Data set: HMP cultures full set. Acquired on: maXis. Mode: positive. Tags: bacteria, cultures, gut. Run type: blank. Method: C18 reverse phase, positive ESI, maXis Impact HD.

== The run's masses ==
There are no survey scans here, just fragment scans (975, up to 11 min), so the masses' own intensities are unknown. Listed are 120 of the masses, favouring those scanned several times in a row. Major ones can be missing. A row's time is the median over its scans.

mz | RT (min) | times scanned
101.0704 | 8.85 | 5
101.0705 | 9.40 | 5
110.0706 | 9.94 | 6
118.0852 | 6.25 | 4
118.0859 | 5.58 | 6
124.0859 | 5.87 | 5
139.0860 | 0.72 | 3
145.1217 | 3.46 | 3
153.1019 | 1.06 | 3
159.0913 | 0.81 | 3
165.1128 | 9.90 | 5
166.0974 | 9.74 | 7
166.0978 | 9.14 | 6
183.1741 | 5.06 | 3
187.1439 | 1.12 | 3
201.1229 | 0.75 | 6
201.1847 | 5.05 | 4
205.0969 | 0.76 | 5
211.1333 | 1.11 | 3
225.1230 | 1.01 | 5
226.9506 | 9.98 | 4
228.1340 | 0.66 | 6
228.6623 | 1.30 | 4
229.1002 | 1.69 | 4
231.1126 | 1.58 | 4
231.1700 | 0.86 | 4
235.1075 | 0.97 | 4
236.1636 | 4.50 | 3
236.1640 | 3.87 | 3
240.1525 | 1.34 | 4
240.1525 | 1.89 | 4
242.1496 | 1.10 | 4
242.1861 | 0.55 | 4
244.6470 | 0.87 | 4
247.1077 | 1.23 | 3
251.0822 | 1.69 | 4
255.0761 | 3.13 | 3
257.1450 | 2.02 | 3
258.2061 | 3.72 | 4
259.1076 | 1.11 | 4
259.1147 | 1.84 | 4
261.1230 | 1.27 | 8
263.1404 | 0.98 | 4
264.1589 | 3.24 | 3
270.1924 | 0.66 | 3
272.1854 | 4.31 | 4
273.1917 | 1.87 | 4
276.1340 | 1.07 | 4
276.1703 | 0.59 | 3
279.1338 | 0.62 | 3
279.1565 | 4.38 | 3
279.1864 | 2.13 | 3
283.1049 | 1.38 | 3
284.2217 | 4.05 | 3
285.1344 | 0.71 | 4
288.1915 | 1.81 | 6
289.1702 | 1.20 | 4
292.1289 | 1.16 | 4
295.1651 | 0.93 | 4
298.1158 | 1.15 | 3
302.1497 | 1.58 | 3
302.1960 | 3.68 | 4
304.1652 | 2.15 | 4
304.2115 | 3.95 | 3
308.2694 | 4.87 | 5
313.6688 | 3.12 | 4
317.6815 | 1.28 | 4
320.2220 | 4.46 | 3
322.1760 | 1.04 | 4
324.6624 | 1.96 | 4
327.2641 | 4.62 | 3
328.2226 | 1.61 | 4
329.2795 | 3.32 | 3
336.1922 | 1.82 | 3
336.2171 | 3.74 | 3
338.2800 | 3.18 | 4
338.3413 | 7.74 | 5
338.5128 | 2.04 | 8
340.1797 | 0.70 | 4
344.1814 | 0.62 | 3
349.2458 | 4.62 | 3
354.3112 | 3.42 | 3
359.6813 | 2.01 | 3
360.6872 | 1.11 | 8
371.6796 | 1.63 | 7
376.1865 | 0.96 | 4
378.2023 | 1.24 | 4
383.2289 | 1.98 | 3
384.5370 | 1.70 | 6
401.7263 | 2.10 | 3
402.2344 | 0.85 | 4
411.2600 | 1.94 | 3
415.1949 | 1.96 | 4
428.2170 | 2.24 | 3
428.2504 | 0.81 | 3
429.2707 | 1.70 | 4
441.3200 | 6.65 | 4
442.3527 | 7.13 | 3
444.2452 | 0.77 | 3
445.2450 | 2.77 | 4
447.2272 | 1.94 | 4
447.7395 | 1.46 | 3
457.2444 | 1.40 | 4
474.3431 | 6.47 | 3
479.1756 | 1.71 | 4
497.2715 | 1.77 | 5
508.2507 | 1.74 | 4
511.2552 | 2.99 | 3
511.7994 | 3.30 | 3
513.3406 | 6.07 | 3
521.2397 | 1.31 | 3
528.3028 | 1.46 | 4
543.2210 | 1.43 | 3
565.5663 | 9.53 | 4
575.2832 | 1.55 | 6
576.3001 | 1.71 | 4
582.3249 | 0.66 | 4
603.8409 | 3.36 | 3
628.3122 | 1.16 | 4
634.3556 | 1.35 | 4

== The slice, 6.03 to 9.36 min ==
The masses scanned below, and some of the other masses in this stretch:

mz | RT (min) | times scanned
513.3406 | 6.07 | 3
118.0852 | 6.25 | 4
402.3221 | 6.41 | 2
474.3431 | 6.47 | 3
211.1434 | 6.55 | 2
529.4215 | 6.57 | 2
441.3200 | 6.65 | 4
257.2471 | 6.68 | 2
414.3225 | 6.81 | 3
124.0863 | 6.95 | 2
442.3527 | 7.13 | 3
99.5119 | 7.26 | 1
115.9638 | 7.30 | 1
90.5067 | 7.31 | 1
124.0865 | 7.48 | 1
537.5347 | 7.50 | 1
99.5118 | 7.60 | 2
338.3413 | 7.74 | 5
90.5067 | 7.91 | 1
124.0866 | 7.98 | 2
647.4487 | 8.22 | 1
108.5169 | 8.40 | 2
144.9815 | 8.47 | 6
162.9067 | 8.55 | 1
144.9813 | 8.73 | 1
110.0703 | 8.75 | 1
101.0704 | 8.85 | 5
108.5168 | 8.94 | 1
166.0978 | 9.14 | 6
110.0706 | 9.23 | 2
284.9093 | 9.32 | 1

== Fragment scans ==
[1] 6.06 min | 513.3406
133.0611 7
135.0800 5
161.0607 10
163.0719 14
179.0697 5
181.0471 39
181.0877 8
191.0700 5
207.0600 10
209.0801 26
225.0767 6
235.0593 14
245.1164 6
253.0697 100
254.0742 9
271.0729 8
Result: Ion C28H49O8+, likely [M+H]+ of C28H48O8; structure open. (p = 0.81).
Annotated peaks: 253.0697 C12H13O6+ | 245.1164 C15H17O3+ | 235.0593 C12H11O5+ | 209.0801 C11H13O4+ | 191.0700 C11H11O3+ | 179.0697 C10H11O3+ | 135.0800 C9H11O+

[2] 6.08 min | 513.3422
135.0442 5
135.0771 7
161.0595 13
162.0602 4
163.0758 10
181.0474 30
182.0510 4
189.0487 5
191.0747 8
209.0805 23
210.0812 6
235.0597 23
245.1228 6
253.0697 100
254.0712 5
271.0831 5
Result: Best ion formula, uncertain: C28H49O8+. This scan alone may not settle the call. (p = 0.89).
Annotated peaks: 253.0697 C12H13O6+ | 235.0597 C12H11O5+ | 209.0805 C11H13O4+ | 161.0595 C10H9O2+ | 135.0442 C8H7O2+

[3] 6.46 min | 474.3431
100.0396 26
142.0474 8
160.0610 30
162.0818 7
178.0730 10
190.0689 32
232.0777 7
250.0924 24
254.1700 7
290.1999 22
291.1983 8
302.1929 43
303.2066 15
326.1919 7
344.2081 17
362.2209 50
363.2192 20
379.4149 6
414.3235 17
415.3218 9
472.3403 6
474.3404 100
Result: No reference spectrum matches. No formula scored well. Low-mass fragments fit 160.0610 C7H6N5+.

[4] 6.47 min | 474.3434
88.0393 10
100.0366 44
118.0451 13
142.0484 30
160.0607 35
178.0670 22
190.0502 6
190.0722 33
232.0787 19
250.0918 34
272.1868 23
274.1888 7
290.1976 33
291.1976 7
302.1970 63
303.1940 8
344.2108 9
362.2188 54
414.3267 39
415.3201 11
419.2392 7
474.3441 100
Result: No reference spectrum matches. No formula scored well. Low-mass fragments fit 160.0607 C7H6N5+, 88.0393 C3H6NO2+.

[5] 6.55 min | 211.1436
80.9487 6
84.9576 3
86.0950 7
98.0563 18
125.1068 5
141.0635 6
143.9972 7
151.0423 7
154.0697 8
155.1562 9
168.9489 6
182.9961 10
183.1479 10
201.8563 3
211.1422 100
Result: Best ion formula, uncertain: C11H19N2O2+.

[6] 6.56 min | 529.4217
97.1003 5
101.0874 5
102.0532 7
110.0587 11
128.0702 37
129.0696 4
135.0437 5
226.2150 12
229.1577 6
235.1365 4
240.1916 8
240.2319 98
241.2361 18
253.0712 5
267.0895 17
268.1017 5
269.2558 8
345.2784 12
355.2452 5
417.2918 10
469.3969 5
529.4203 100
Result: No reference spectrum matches. No formula scored well. Low-mass fragments fit 128.0702 C6H10NO2+, 97.1003 C7H13+.

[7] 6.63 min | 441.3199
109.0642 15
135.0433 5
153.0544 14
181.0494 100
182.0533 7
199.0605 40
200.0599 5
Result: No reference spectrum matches. No formula scored well. Low-mass fragments fit 153.0544 C8H9O3+, 109.0642 C7H9O+.

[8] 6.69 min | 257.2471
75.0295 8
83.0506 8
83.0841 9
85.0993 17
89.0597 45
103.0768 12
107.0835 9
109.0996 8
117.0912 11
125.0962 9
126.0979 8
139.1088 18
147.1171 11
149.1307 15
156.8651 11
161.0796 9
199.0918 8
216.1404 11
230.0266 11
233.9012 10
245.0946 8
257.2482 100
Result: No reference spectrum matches. No formula scored well. Low-mass fragments fit 89.0597 C4H9O2+.

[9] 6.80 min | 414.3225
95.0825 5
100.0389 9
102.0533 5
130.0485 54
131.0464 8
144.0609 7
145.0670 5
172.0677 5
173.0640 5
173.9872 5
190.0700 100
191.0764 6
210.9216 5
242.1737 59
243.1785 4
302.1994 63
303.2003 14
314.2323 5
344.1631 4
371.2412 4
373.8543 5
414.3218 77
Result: Best ion formula, uncertain: C23H44NO5+. This scan alone may not settle the call. (p = 0.70).
Annotated peaks: 414.3218 C23H44NO5+ precursor | 242.1737 C13H24NO3+ | 190.0700 C7H12NO5+ | 130.0485 C5H8NO3+ | 100.0389 C4H6NO2+

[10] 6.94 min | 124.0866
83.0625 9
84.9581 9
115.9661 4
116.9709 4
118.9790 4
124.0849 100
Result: Best ion formula, uncertain: C6H10N3+.

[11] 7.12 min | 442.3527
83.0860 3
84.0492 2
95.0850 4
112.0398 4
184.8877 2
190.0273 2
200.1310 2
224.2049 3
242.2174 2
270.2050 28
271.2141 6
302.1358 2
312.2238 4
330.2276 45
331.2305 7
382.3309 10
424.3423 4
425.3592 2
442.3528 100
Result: Best ion formula, uncertain: C25H48NO5+.

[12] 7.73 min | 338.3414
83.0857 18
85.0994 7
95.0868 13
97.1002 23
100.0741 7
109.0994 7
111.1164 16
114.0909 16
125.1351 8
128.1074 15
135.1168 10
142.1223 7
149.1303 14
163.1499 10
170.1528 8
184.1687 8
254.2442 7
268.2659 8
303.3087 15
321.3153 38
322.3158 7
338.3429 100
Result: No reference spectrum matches. No formula scored well. Low-mass fragments fit 170.1528 C10H20NO+, 142.1223 C8H16NO+, 114.0909 C6H12NO+, 111.1164 C8H15+, 97.1002 C7H13+, 83.0857 C6H11+.

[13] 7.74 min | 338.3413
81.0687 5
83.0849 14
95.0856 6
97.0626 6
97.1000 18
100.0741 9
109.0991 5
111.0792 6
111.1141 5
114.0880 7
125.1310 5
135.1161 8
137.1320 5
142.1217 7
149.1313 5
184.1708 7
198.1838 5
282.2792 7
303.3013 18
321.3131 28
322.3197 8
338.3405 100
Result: Ion C22H44NO+, likely [M+H]+ of C22H43NO; structure open. (p = 0.97). Likely class: Fatty Acyls.
Annotated peaks: 338.3405 C22H44NO+ precursor | 321.3131 C22H41O+ (NH3 lost) | 198.1838 C12H24NO+ | 149.1313 C11H17+ | 142.1217 C8H16NO+ | 137.1320 C10H17+ | 135.1161 C10H15+ | 125.1310 C9H17+ | 111.0792 C7H11O+ | 97.1000 C7H13+ | 95.0856 C7H11+ | 83.0849 C6H11+ | 81.0687 C6H9+

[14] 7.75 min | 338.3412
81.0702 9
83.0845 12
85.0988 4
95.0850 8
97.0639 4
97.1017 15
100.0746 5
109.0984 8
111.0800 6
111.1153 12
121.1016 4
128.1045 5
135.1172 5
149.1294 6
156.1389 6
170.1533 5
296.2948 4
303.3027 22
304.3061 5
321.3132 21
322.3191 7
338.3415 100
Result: Ion C22H44NO+, likely [M+H]+ of C22H43NO; structure open. (p = 0.96). Likely class: Fatty Acyls.
Annotated peaks: 338.3415 C22H44NO+ precursor | 321.3132 C22H41O+ (NH3 lost) | 303.3027 C22H39+ (H2O + NH3 lost) | 170.1533 C10H20NO+ | 135.1172 C10H15+ | 121.1016 C9H13+ | 111.1153 C8H15+ | 111.0800 C7H11O+ | 100.0746 C5H10NO+ | 97.0639 C6H9O+ | 95.0850 C7H11+ | 83.0845 C6H11+ | 81.0702 C6H9+

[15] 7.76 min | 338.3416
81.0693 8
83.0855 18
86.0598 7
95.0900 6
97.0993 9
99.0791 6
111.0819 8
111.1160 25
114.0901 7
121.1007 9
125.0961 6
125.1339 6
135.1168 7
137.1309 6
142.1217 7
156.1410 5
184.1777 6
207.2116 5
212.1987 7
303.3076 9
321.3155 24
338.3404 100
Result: Likely the lipid FA 22:1 amide (C22H43NO, [M+H]+).

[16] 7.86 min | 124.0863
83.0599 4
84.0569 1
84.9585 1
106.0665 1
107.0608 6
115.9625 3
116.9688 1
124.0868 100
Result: Ion formula C6H10N3+; adduct and structure open. This scan alone may not settle the call. (p = 0.98).
Annotated peaks: 124.0868 C6H10N3+ precursor | 107.0608 C6H7N2+ (NH3 lost) | 83.0599 C4H7N2+ (C2H3N lost)

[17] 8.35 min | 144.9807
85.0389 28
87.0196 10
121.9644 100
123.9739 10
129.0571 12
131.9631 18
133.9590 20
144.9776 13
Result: Likely inorganic or metal-containing ion. (p = 0.80)

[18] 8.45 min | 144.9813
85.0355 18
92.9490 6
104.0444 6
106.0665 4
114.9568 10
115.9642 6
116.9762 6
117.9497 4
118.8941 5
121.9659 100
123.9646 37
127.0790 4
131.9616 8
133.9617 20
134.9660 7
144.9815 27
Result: Likely inorganic or metal-containing ion. (p = 0.80)

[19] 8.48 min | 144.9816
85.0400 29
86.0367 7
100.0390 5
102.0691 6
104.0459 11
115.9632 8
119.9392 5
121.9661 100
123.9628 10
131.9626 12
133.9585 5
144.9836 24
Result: Likely inorganic or metal-containing ion. (p = 0.80)

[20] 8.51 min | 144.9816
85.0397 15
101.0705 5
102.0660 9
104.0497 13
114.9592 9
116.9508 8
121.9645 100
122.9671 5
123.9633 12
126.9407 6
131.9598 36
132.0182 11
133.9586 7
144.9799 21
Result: Likely inorganic or metal-containing ion. (p = 0.80)

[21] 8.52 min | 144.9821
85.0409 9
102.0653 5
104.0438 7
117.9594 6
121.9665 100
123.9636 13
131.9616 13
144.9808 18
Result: Likely inorganic or metal-containing ion. (p = 0.80)

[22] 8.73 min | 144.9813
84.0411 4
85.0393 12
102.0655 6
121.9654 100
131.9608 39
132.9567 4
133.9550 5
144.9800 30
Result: Ion formula C2H7ClO3P+; adduct and structure open. This scan alone may not settle the call. Some main peaks are unassigned, so the spectrum may be mixed.

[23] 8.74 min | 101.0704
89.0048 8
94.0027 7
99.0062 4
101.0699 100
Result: Best ion formula, uncertain: C4H9N2O+. This scan alone may not settle the call.

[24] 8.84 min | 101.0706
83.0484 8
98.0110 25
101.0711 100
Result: Best ion formula, uncertain: C4H9N2O+.

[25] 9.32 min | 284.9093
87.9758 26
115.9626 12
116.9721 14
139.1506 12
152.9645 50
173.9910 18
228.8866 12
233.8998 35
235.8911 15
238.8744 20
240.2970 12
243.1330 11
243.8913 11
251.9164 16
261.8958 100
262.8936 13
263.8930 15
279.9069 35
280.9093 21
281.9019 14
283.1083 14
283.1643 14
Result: Likely inorganic or metal-containing ion. (p = 0.65)

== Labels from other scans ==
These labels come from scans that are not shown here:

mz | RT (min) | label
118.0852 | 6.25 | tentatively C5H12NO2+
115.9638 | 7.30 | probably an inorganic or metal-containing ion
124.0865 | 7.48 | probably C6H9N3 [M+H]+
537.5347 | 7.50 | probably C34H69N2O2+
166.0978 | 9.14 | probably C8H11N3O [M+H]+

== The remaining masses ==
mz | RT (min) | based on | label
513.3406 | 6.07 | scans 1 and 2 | probably C28H48O8 [M+H]+
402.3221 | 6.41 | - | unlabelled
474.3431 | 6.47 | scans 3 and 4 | unlabelled
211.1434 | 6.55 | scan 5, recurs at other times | tentatively C11H19N2O2+ (perhaps background, or a peak's tail)
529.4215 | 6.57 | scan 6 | unlabelled
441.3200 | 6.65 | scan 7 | unlabelled
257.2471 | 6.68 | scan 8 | unlabelled
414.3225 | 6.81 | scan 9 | tentatively C23H44NO5+
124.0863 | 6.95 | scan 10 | tentatively C6H10N3+
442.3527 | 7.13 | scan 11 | tentatively C25H48NO5+
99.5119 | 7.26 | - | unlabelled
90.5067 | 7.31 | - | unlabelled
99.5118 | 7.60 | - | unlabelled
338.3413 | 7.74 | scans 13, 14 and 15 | likely FA 22:1 amide, C22H43NO [M+H]+, usually a lab contaminant
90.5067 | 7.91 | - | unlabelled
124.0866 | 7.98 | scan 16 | probably C6H10N3+
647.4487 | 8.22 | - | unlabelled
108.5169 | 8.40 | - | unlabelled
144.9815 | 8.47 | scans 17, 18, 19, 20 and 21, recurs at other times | probably an inorganic or metal-containing ion (perhaps background, or a peak's tail)
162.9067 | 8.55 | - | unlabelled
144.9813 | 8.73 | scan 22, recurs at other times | probably C2H7ClO3P+ (the spectrum may be mixed) (perhaps background, or a peak's tail)
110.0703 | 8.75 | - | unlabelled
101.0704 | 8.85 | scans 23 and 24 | tentatively C4H9N2O+
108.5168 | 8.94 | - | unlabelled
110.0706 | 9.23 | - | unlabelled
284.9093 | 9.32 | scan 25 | probably an inorganic or metal-containing ion